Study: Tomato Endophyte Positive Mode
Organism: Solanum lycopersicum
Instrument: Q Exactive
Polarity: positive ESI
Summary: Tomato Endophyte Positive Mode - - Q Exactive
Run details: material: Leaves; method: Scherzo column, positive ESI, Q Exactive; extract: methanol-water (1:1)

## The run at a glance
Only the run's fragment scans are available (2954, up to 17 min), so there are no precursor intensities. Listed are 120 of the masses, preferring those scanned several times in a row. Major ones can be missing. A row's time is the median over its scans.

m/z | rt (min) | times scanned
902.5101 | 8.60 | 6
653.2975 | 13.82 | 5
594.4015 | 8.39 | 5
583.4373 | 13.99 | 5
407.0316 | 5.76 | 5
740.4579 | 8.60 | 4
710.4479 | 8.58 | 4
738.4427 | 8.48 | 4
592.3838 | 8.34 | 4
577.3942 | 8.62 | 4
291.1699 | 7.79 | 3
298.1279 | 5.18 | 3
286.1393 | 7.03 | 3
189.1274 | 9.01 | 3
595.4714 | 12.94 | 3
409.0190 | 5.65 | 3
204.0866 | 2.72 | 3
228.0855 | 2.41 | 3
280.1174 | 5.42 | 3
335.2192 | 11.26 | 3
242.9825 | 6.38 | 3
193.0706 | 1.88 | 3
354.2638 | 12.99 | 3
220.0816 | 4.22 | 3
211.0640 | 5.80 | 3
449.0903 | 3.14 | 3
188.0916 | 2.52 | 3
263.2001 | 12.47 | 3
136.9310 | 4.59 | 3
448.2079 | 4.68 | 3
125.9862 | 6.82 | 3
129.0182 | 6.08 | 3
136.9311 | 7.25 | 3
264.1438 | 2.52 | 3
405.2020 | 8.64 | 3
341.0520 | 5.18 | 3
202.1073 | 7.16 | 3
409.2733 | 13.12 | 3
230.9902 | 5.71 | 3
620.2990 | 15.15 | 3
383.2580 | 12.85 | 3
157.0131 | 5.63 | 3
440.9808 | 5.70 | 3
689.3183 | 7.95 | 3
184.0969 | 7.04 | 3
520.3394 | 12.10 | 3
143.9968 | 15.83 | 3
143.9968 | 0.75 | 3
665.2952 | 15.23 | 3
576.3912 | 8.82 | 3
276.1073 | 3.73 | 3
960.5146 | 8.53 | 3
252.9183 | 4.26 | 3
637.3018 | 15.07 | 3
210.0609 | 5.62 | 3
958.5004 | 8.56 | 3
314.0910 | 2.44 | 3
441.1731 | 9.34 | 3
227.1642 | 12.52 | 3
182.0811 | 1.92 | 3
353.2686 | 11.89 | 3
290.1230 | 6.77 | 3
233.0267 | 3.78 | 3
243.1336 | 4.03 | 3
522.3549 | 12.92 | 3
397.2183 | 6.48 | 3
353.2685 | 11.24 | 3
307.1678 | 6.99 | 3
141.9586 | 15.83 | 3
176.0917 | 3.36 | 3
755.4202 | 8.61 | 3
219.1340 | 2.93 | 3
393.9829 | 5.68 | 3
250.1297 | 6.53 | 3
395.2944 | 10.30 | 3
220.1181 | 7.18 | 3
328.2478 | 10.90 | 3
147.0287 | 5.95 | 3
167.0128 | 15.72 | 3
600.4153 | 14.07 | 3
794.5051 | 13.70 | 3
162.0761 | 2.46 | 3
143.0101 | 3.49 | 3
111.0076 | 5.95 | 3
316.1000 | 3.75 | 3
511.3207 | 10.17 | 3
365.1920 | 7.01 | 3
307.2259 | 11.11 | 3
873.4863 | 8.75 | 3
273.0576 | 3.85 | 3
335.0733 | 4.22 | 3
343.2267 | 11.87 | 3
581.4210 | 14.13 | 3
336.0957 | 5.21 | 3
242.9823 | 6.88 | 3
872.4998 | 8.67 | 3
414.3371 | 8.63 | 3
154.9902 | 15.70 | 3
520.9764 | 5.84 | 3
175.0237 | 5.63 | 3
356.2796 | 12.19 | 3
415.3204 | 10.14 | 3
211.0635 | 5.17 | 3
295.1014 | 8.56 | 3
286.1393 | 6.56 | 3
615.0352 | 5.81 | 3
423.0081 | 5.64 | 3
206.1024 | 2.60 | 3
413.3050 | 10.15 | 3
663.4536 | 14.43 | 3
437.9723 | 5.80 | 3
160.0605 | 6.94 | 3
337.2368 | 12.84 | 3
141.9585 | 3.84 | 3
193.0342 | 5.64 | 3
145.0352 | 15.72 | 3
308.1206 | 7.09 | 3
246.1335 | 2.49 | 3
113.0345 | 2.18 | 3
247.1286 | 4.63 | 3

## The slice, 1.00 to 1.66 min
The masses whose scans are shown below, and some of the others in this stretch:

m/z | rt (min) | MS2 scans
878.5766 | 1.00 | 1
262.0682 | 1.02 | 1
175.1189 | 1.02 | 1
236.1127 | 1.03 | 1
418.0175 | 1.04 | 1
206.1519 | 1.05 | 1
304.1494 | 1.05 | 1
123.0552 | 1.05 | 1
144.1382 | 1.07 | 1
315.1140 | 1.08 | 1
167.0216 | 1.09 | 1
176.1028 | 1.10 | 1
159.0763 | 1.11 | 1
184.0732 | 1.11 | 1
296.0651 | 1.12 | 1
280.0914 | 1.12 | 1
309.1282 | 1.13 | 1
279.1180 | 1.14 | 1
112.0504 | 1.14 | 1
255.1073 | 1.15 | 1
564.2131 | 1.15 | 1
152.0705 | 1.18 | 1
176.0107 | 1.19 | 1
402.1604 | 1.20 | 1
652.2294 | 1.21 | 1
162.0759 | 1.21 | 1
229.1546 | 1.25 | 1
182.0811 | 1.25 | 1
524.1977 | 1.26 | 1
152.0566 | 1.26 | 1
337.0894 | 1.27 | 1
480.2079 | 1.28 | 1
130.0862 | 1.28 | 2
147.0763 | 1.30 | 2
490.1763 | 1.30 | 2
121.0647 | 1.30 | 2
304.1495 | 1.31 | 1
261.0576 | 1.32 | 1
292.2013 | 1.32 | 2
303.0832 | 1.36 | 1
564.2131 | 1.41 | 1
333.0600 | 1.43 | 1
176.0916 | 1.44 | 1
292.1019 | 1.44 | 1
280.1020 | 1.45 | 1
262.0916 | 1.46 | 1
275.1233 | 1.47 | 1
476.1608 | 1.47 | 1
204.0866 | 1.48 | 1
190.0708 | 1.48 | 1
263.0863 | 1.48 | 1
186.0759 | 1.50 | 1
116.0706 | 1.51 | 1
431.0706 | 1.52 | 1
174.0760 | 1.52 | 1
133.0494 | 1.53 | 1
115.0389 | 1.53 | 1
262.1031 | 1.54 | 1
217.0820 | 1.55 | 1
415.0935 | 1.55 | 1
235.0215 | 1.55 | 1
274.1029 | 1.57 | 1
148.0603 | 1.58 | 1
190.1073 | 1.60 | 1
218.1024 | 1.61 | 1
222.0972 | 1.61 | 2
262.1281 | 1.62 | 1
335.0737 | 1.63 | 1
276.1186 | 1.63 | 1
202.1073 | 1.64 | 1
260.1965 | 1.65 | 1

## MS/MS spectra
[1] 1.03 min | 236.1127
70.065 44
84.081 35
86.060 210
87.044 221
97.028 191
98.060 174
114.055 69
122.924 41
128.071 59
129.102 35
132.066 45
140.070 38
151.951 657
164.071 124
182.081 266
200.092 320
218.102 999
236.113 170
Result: Likely formula C9H17NO6 ([M+H]+, ion C9H18NO6+). Likely class: Carboxylic acids and derivatives.
Peaks:
  236.113 C9H18NO6+ precursor
  218.102 C9H16NO5+ (H2O lost)
  200.092 C9H14NO4+ (2 H2O lost)
  182.081 C9H12NO3+ (3 H2O lost)
  164.071 C9H10NO2+
  132.066 C5H10NO3+
  128.071 C6H10NO2+
  114.055 C5H8NO2+
  98.060 C5H8NO+
  97.028 C5H5O2+
  87.044 C4H7O2+
  86.060 C4H8NO+
  70.065 C4H8N+

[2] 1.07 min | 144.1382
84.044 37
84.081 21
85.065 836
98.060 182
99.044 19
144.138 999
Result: Ion formula C8H18NO+; adduct and structure open.
Peaks:
  144.138 C8H18NO+ precursor
  85.065 C5H9O+ (C3H9N lost)

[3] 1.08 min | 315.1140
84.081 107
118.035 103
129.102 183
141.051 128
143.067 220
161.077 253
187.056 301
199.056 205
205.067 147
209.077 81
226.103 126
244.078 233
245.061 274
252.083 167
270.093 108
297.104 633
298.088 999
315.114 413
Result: Formula C14H16F2N2O4 ([M+H]+), rings plus double bonds: 7. No structure assigned.
Peaks:
  315.114 C14H17F2N2O4+ precursor
  298.088 C14H14F2NO4+ (NH3 lost)
  297.104 C14H15F2N2O3+ (H2O lost)
  270.093 C13H14F2NO3+ (CH3NO lost)
  252.083 C13H12F2NO2+ (CH5NO2 lost)
  245.061 C11H11F2O4+ (C3H6N2 lost)
  226.103 C12H14F2NO+ (C2H3NO3 lost)
  209.077 C12H11F2O+
  205.067 C9H11F2O3+
  187.056 C9H9F2O2+
  161.077 C8H11F2O+
  143.067 C8H9F2+
  141.051 C8H7F2+
  129.102 C6H13N2O+
  84.081 C5H10N+

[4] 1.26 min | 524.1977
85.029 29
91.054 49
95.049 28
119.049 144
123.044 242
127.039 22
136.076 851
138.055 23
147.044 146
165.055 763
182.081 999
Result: Formula only (level 4): ion C21H34NO14+; adduct uncertain.
Peaks:
  182.081 C9H12NO3+
  165.055 C9H9O3+
  147.044 C9H7O2+
  123.044 C7H7O2+
  119.049 C8H7O+
  91.054 C7H7+

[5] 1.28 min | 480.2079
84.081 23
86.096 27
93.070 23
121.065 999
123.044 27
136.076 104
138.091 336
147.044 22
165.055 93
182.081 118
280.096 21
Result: Ion formula probably C20H34NO12+.
Peaks:
  182.081 C9H12NO3+
  165.055 C9H9O3+
  138.091 C8H12NO+
  136.076 C8H10NO+
  121.065 C8H9O+

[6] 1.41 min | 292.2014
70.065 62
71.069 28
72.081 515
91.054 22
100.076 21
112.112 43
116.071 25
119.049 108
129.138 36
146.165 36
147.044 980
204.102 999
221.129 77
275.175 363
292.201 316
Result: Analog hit: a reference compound | NCCCCNCCCNC(=O)C=Cc1ccccc1 | [M+H]+ | delta +15.9949 | +O. Formula C16H25N3O2, [M+H]+. Suggests an extra oxygen (hydroxylated or oxidized form). The formula is firmer than the structure.
Peaks:
  292.201 C16H26N3O2+ precursor
  275.175 C16H23N2O2+ (NH3 lost)
  221.129 C12H17N2O2+ (C4H9N lost)
  204.102 C12H14NO2+ (C4H12N2 lost)
  147.044 C9H7O2+
  119.049 C8H7O+
  112.112 C7H14N+
  72.081 C4H10N+

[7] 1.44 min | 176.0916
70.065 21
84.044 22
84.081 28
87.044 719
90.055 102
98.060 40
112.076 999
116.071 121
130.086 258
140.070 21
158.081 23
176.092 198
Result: Level 2: C7H13NO4 | [M+H]+ | N(CCCC(=O)O)C(C)C(=O)O Isomers are not excluded.
Peaks:
  176.092 C7H14NO4+ precursor
  158.081 C7H12NO3+ (H2O lost)
  140.070 C7H10NO2+ (2 H2O lost)
  130.086 C6H12NO2+ (CH2O2 lost)
  112.076 C6H10NO+ (CH2O2 + H2O lost)
  90.055 C3H8NO2+ (C4H6O2 lost)
  87.044 C4H7O2+ from *CCCC(=O)O
  84.081 C5H10N+ (C2H4O4 lost)

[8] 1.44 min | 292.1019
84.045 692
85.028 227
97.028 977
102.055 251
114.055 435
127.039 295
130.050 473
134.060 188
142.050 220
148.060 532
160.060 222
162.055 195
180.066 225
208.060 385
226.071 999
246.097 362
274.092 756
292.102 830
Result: Ion formula C11H18NO8+; adduct and structure open.
Peaks:
  292.102 C11H18NO8+ precursor
  274.092 C11H16NO7+ (H2O lost)
  246.097 C10H16NO6+ (CH2O2 lost)
  226.071 C10H12NO5+
  208.060 C10H10NO4+
  180.066 C9H10NO3+
  162.055 C9H8NO2+
  160.060 C6H10NO4+
  148.060 C5H10NO4+
  142.050 C6H8NO3+
  134.060 C8H8NO+
  130.050 C5H8NO3+
  127.039 C6H7O3+
  114.055 C5H8NO2+
  102.055 C4H8NO2+
  97.028 C5H5O2+
  85.028 C4H5O2+
  84.045 C4H6NO+

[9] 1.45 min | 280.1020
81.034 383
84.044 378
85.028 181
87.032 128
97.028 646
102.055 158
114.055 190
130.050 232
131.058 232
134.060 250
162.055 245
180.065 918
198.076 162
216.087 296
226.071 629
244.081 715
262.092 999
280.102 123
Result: Likely formula C10H17NO8 ([M+H]+, ion C10H18NO8+).
Candidates for C10H17NO8 [M+H]+, with the chance of each:
  7% O=C(O)CCC(NCC1(O)OCC(O)C1O)C(=O)O (in silico)
  4% O=C(O)CCC(NCC(=O)C(O)C(O)CO)C(=O)O (in silico)
  4% NC(CCC(=O)O)C(=O)OCC1OC(O)C(O)C1O
  85% something else
Peaks:
  280.102 C10H18NO8+ precursor
  262.092 C10H16NO7+ (H2O lost)
  244.081 C10H14NO6+ (2 H2O lost)
  226.071 C10H12NO5+ (3 H2O lost)
  216.087 C9H14NO5+ (CH2O2 + H2O lost)
  198.076 C9H12NO4+
  180.065 C9H10NO3+
  162.055 C9H8NO2+
  134.060 C8H8NO+
  130.050 C5H8NO3+
  114.055 C5H8NO2+
  102.055 C4H8NO2+
  97.028 C5H5O2+
  85.028 C4H5O2+
  84.044 C4H6NO+
  81.034 C5H5O+

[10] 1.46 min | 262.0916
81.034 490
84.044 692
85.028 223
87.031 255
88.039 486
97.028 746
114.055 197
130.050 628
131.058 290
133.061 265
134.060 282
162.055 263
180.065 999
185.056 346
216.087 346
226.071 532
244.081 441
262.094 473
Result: Elutes with scan 9, and the two masses fit one molecule, C10H17NO8, as [M+H]+ there and [M+H-H2O]+ here. So this ion is probably C10H16NO7+.
Peaks:
  262.094 C10H16NO7+ precursor
  244.081 C10H14NO6+ (H2O lost)
  226.071 C10H12NO5+ (2 H2O lost)
  216.087 C9H14NO5+ (CH2O2 lost)
  180.065 C9H10NO3+
  162.055 C9H8NO2+
  134.060 C8H8NO+
  130.050 C5H8NO3+
  114.055 C5H8NO2+
  97.028 C5H5O2+
  88.039 C3H6NO2+
  85.028 C4H5O2+
  84.044 C4H6NO+
  81.034 C5H5O+

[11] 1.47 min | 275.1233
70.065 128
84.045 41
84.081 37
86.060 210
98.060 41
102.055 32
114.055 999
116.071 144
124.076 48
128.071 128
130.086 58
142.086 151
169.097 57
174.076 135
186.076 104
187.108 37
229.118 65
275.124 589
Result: Likely formula C11H18N2O6 ([M+H]+, ion C11H19N2O6+). Likely class: Carboxylic acids and derivatives.
Peaks:
  275.124 C11H19N2O6+ precursor
  229.118 C10H17N2O4+ (CH2O2 lost)
  186.076 C8H12NO4+ (C3H7NO2 lost)
  174.076 C7H12NO4+
  169.097 C8H13N2O2+
  142.086 C7H12NO2+
  130.086 C6H12NO2+
  128.071 C6H10NO2+
  124.076 C7H10NO+
  116.071 C5H10NO2+
  114.055 C5H8NO2+
  98.060 C5H8NO+
  86.060 C4H8NO+
  84.045 C4H6NO+
  70.065 C4H8N+

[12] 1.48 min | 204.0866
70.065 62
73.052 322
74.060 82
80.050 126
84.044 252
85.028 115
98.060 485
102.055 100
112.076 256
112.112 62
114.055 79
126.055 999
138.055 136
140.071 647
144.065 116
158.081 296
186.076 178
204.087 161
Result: Ion formula C8H14NO5+; adduct and structure open.
Peaks:
  204.087 C8H14NO5+ precursor
  186.076 C8H12NO4+ (H2O lost)
  158.081 C7H12NO3+ (CH2O2 lost)
  144.065 C6H10NO3+ (C2H4O2 lost)
  140.071 C7H10NO2+ (CH2O2 + H2O lost)
  138.055 C7H8NO2+
  126.055 C6H8NO2+ (C2H6O3 lost)
  114.055 C5H8NO2+ (C3H6O3 lost)
  112.076 C6H10NO+ (C2H4O4 lost)
  102.055 C4H8NO2+
  98.060 C5H8NO+
  85.028 C4H5O2+
  84.044 C4H6NO+
  80.050 C5H6N+
  74.060 C3H8NO+
  70.065 C4H8N+

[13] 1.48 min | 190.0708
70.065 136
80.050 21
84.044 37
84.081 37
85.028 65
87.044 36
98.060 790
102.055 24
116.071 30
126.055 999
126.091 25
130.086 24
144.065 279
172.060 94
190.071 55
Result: Ion formula C7H12NO5+; adduct and structure open. May be an in-source fragment.
Peaks:
  190.071 C7H12NO5+ precursor
  172.060 C7H10NO4+ (H2O lost)
  144.065 C6H10NO3+ (CH2O2 lost)
  126.055 C6H8NO2+ (CH2O2 + H2O lost)
  98.060 C5H8NO+ (C2H4O4 lost)
  85.028 C4H5O2+
  70.065 C4H8N+

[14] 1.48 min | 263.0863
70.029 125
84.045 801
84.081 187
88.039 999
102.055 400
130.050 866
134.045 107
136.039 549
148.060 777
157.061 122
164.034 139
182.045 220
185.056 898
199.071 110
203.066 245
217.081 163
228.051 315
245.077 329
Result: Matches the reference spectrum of Asp-Glu. Formula C9H14N2O7, ion [M+H]+, structure OC(=O)C(CCC(=O)O)NC(=O)C(N)CC(=O)O.
Peaks:
  245.077 C9H13N2O6+ (H2O lost)
  228.051 C9H10NO6+ (H2O + NH3 lost)
  217.081 C8H13N2O5+ (CH2O2 lost)
  203.066 C7H11N2O5+ (C2H4O2 lost)
  199.071 C8H11N2O4+ (CH2O2 + H2O lost)
  185.056 C7H9N2O4+ (C2H6O3 lost)
  182.045 C8H8NO4+
  164.034 C8H6NO3+
  157.061 C6H9N2O3+
  148.060 C5H10NO4+ from *NC(CCC(=O)O)C(=O)O
  136.039 C7H6NO2+
  130.050 C5H8NO3+
  102.055 C4H8NO2+
  88.039 C3H6NO2+
  84.045 C4H6NO+
  70.029 C3H4NO+

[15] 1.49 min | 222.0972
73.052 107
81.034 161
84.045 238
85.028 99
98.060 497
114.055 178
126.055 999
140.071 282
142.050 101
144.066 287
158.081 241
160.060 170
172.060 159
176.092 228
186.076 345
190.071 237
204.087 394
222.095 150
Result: Likely formula C8H15NO6 ([M+H]+, ion C8H16NO6+).
Peaks:
  222.095 C8H16NO6+ precursor
  204.087 C8H14NO5+ (H2O lost)
  190.071 C7H12NO5+ (CH4O lost)
  186.076 C8H12NO4+ (2 H2O lost)
  176.092 C7H14NO4+ (CH2O2 lost)
  172.060 C7H10NO4+
  160.060 C6H10NO4+ (C2H6O2 lost)
  158.081 C7H12NO3+ (CH2O2 + H2O lost)
  144.066 C6H10NO3+ (C2H6O3 lost)
  142.050 C6H8NO3+
  140.071 C7H10NO2+
  126.055 C6H8NO2+
  114.055 C5H8NO2+
  98.060 C5H8NO+
  85.028 C4H5O2+
  84.045 C4H6NO+
  81.034 C5H5O+

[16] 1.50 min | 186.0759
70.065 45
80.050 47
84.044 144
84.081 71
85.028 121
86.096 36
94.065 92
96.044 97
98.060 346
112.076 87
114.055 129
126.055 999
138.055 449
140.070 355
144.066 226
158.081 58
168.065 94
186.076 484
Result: Ion formula C8H12NO4+; adduct and structure open. May be an in-source fragment.
Peaks:
  186.076 C8H12NO4+ precursor
  168.065 C8H10NO3+ (H2O lost)
  158.081 C7H12NO3+ (CO lost)
  144.066 C6H10NO3+ (C2H2O lost)
  140.070 C7H10NO2+ (CH2O2 lost)
  138.055 C7H8NO2+ (CH4O2 lost)
  126.055 C6H8NO2+ (C2H4O2 lost)
  114.055 C5H8NO2+ (C3H4O2 lost)
  112.076 C6H10NO+ (C2H2O3 lost)
  98.060 C5H8NO+ (C3H4O3 lost)
  96.044 C5H6NO+ (C3H6O3 lost)
  94.065 C6H8N+ (C2H4O4 lost)
  85.028 C4H5O2+
  84.081 C5H10N+
  84.044 C4H6NO+
  80.050 C5H6N+
  70.065 C4H8N+

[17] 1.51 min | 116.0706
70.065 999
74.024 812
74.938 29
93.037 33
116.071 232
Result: Ion formula C5H10NO2+; adduct and structure open.
Peaks:
  116.071 C5H10NO2+ precursor
  74.024 C2H4NO2+ (C3H6 lost)
  70.065 C4H8N+ (CH2O2 lost)

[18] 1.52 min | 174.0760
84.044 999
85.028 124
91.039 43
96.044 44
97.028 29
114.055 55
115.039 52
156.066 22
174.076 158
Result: Ion formula C7H12NO4+; adduct and structure open.
Peaks:
  174.076 C7H12NO4+ precursor
  115.039 C5H7O3+ (C2H5NO lost)
  114.055 C5H8NO2+ (C2H4O2 lost)
  96.044 C5H6NO+ (C2H6O3 lost)
  91.039 C3H7O3+ (C4H5NO lost)
  85.028 C4H5O2+ (C3H7NO2 lost)
  84.044 C4H6NO+ (C3H6O3 lost)

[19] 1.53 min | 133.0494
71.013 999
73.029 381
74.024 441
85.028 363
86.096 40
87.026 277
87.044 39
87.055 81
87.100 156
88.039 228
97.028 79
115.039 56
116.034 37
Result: Ion formula C5H9O4+; adduct and structure open.
Candidates for C5H8O4 [M+H]+, with the chance of each:
  14% 3a,5,6,6a-tetrahydrofuro[2,3-d][1,3]dioxol-6-ol, OC1COC2OCOC12
  12% 2-(hydroxymethyl)-2,3-dihydrofuran-3,4-diol, OCC1OC=C(O)C1O
  10% 3,4-dihydro-2H-pyran-3,4,5-triol, OC1=COCC(O)C1O
  7% Xylosan, OC1C2COC(O2)C1O
  57% something else
Peaks:
  115.039 C5H7O3+ (H2O lost)
  97.028 C5H5O2+ (2 H2O lost)
  85.028 C4H5O2+ (CH4O2 lost)
  73.029 C3H5O2+ (C2H4O2 lost)
  71.013 C3H3O2+ (C2H6O2 lost)

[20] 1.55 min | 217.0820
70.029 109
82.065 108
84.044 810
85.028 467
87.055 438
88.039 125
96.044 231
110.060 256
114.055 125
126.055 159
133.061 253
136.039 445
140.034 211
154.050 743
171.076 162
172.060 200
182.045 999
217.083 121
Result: Ion formula C8H13N2O5+; adduct and structure open. Likely class: Carboxylic acids and derivatives.
Peaks:
  217.083 C8H13N2O5+ precursor
  182.045 C8H8NO4+ (H2O + NH3 lost)
  172.060 C7H10NO4+ (CH3NO lost)
  171.076 C7H11N2O3+ (CH2O2 lost)
  154.050 C7H8NO3+ (CH5NO2 lost)
  140.034 C6H6NO3+ (C2H7NO2 lost)
  136.039 C7H6NO2+
  133.061 C4H9N2O3+ (C4H4O2 lost)
  126.055 C6H8NO2+ (C2H5NO3 lost)
  114.055 C5H8NO2+
  110.060 C6H8NO+
  96.044 C5H6NO+
  88.039 C3H6NO2+
  87.055 C3H7N2O+
  85.028 C4H5O2+
  84.044 C4H6NO+
  82.065 C5H8N+
  70.029 C3H4NO+

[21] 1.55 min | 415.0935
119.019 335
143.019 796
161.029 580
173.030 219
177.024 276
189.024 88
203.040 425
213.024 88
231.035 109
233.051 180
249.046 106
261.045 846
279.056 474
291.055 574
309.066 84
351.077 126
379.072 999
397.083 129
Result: Best formula C18H17F3N2O4S as [M+H]+; not identified further.
Peaks:
  397.083 C18H16F3N2O3S+ (H2O lost)
  379.072 C18H14F3N2O2S+ (2 H2O lost)
  351.077 C17H14F3N2OS+ (CH2O2 + H2O lost)
  309.066 C15H12F3N2S+
  291.055 C14H13NO4S+•
  279.056 C16H8FN2O2+

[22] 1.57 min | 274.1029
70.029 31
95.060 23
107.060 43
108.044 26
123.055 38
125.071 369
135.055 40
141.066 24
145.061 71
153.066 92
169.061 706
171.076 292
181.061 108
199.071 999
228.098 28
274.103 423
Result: Likely formula C10H15N3O6 ([M+H]+, ion C10H16N3O6+). Likely class: Carboxylic acids and derivatives.
Peaks:
  274.103 C10H16N3O6+ precursor
  199.071 C8H11N2O4+ (C2H5NO2 lost)
  181.061 C8H9N2O3+ (C2H7NO3 lost)
  171.076 C7H11N2O3+
  169.061 C7H9N2O3+
  153.066 C7H9N2O2+
  145.061 C5H9N2O3+
  125.071 C6H9N2O+
  107.060 C6H7N2+

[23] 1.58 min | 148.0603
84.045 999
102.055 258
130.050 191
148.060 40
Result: [M+H]+ of C5H9NO4: glutamic acid, NC(CCC(=O)O)C(=O)O.
Candidates for C5H9NO4 [M+H]+, with the chance of each:
  94% glutamic acid, NC(CCC(=O)O)C(=O)O
  6% something else
Peaks:
  148.060 C5H10NO4+ precursor
  130.050 C5H8NO3+ (H2O lost)
  102.055 C4H8NO2+ (CH2O2 lost)
  84.045 C4H6NO+ (CH2O2 + H2O lost)

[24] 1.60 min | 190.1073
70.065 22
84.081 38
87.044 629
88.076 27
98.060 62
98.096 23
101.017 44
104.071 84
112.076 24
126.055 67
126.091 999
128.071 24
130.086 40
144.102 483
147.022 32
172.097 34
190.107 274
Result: Ion formula C8H16NO4+; adduct and structure open.
Peaks:
  190.107 C8H16NO4+ precursor
  144.102 C7H14NO2+ (CH2O2 lost)
  126.091 C7H12NO+ (CH2O2 + H2O lost)
  126.055 C6H8NO2+
  104.071 C4H10NO2+ (C4H6O2 lost)
  98.060 C5H8NO+ (C3H8O3 lost)
  87.044 C4H7O2+

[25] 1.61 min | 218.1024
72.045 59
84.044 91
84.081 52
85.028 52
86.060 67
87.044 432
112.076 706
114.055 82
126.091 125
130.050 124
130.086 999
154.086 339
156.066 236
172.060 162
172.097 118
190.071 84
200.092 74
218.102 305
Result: Likely formula C9H15NO5 ([M+H]+, ion C9H16NO5+).
Peaks:
  218.102 C9H16NO5+ precursor
  200.092 C9H14NO4+ (H2O lost)
  190.071 C7H12NO5+ (C2H4 lost)
  172.097 C8H14NO3+ (CH2O2 lost)
  172.060 C7H10NO4+ (C2H6O lost)
  156.066 C7H10NO3+ (C2H6O2 lost)
  154.086 C8H12NO2+ (CH2O2 + H2O lost)
  130.086 C6H12NO2+ (C3H4O3 lost)
  130.050 C5H8NO3+ (C4H8O2 lost)
  126.091 C7H12NO+ (C2H4O4 lost)
  114.055 C5H8NO2+
  112.076 C6H10NO+
  87.044 C4H7O2+
  86.060 C4H8NO+
  85.028 C4H5O2+
  84.081 C5H10N+
  84.044 C4H6NO+
  72.045 C3H6NO+

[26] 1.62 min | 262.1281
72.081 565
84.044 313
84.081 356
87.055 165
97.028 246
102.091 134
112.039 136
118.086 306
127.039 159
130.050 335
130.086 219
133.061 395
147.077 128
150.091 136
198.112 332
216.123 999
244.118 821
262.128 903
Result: Ion formula C11H20NO6+; adduct and structure open.
Candidates for C11H21NO7 [M+H-H2O]+, with the chance of each:
  15% N-(1-Deoxy-1-fructosyl)valine, CC(C)C(NCC1(O)OC(CO)C(O)C1O)C(=O)O
  10% CC(C)C(NCC(=O)C(O)C(O)C(O)CO)C(=O)O
  4% N-(1-deoxy-fructopyranos-1-yl)-valine betaine, CC(C)C(NCC1(O)OCC(O)C(O)C1O)C(=O)O
  71% something else
Peaks:
  262.128 C11H20NO6+ precursor
  244.118 C11H18NO5+ (H2O lost)
  216.123 C10H18NO4+ (CH2O2 lost)
  198.112 C10H16NO3+ (CH2O2 + H2O lost)
  150.091 C9H12NO+
  130.086 C6H12NO2+
  130.050 C5H8NO3+
  127.039 C6H7O3+
  118.086 C5H12NO2+
  112.039 C5H6NO2+
  102.091 C5H12NO+
  97.028 C5H5O2+
  84.081 C5H10N+
  84.044 C4H6NO+
  72.081 C4H10N+

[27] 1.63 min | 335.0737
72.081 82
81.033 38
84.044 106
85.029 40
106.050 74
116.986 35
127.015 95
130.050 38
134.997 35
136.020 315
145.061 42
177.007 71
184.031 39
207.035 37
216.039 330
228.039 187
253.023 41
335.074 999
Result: Small ions: 145.061 C5H9N2O3+, 130.050 C5H8NO3+, 106.050 C3H8NO3+, 85.029 C4H5O2+, 84.044 C4H6NO+, 81.033 C5H5O+, 72.081 C4H10N+. Commonly read as 84.044 (glutamate or glutamine fragment), though other structures fit.

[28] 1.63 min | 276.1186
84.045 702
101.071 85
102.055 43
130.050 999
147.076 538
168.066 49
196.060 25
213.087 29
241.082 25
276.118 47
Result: Neutral formula C10H17N3O6 ([M+H]+); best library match gamma-Glutamylglutamine, SMILES N=C(O)CCC(N=C(O)CCC(N)C(=O)O)C(=O)O. The spectrum does not separate it from Glu-Gln (NC(=O)CCC(NC(=O)C(N)CCC(=O)O)C(=O)O).
Peaks:
  276.118 C10H18N3O6+ precursor
  241.082 C10H13N2O5+ (H2O + NH3 lost)
  213.087 C9H13N2O4+ (CH5NO2 lost)
  196.060 C9H10NO4+
  168.066 C8H10NO3+
  147.076 C5H11N2O3+
  130.050 C5H8NO3+
  102.055 C4H8NO2+
  101.071 C4H9N2O+
  84.045 C4H6NO+

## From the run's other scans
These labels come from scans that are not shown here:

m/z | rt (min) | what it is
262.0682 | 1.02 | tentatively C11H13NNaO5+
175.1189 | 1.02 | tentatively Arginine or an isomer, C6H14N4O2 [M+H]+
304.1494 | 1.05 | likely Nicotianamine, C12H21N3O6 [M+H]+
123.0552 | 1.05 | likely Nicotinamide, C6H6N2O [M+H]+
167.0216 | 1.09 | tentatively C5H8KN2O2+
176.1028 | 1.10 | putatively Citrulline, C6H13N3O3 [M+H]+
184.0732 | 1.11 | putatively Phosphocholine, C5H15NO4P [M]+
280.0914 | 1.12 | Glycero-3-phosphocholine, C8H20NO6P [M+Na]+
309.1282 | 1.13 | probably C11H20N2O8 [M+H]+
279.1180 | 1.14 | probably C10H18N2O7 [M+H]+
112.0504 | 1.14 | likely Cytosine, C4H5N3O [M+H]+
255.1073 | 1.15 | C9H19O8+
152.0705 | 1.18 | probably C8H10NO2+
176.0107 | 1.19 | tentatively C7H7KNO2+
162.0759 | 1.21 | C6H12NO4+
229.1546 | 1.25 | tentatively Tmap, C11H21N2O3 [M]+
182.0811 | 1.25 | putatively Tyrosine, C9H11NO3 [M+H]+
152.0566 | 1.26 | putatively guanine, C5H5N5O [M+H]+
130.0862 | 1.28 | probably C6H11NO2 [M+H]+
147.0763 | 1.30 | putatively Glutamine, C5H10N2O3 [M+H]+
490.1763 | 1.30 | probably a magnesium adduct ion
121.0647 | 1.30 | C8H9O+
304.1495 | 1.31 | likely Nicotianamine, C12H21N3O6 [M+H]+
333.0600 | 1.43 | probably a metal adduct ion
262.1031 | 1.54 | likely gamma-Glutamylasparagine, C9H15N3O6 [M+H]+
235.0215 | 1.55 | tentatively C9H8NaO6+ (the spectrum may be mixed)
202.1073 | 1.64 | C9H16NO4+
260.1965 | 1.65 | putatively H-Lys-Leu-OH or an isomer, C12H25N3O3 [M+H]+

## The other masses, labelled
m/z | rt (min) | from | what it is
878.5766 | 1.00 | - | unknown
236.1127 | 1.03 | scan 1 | probably C9H17NO6 [M+H]+
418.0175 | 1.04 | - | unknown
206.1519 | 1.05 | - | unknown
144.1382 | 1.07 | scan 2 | C8H18NO+
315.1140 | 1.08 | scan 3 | probably C14H16F2N2O4 [M+H]+
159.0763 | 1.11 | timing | probably [M+H-NH3]+ of the molecule that gives 176.1028 (putatively Citrulline)
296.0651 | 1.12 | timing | probably [M+K]+ of the molecule that gives 280.0914 (Glycero-3-phosphocholine)
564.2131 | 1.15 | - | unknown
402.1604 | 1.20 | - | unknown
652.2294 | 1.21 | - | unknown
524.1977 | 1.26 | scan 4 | C21H34NO14+
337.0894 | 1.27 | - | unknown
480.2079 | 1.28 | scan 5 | tentatively C20H34NO12+
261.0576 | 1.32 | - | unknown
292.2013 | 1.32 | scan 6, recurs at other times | probably C16H25N3O2 [M+H]+ (perhaps background, or a peak's tail)
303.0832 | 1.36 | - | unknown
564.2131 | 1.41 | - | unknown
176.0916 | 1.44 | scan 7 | putatively CC(NCCCC(=O)O)C(=O)O, C7H13NO4 [M+H]+
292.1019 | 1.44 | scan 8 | C11H18NO8+
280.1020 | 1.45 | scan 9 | probably C10H17NO8 [M+H]+
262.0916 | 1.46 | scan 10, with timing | probably [M+H-H2O]+ of the molecule that gives 280.1020 (C10H17NO8)
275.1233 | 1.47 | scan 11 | probably C11H18N2O6 [M+H]+
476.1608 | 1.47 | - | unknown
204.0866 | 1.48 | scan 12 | C8H14NO5+
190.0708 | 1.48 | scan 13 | C7H12NO5+
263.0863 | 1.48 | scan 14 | putatively Asp-Glu, C9H14N2O7 [M+H]+
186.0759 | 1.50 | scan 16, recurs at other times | C8H12NO4+ (perhaps background, or a peak's tail)
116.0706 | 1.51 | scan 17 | C5H10NO2+
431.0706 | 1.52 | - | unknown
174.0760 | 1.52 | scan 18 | C7H12NO4+
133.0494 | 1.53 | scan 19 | C5H9O4+
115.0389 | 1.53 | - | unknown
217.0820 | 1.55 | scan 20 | C8H13N2O5+
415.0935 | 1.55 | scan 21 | probably C18H17F3N2O4S [M+H]+
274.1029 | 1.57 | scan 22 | probably C10H15N3O6 [M+H]+
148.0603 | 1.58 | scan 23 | glutamic acid, C5H9NO4 [M+H]+
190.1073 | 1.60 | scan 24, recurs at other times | C8H16NO4+ (perhaps background, or a peak's tail)
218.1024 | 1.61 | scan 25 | probably C9H15NO5 [M+H]+
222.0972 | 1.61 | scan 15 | probably C8H15NO6 [M+H]+
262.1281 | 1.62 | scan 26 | C11H20NO6+
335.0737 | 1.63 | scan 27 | unknown
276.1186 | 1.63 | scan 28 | putatively gamma-Glutamylglutamine or an isomer, C10H17N3O6 [M+H]+

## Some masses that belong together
- At 1.10 min, 2 masses probably come from one molecule, putatively Citrulline (C6H13N3O3): 176.1028 [M+H]+ and 159.0763 [M+H-NH3]+.
- At 1.12 min, 2 masses probably come from one molecule, Glycero-3-phosphocholine (C8H20NO6P): 280.0914 [M+Na]+ and 296.0651 [M+K]+.
- At 1.45 min, 2 masses probably come from one molecule, C10H17NO8: 280.1020 [M+H]+ and 262.0916 [M+H-H2O]+.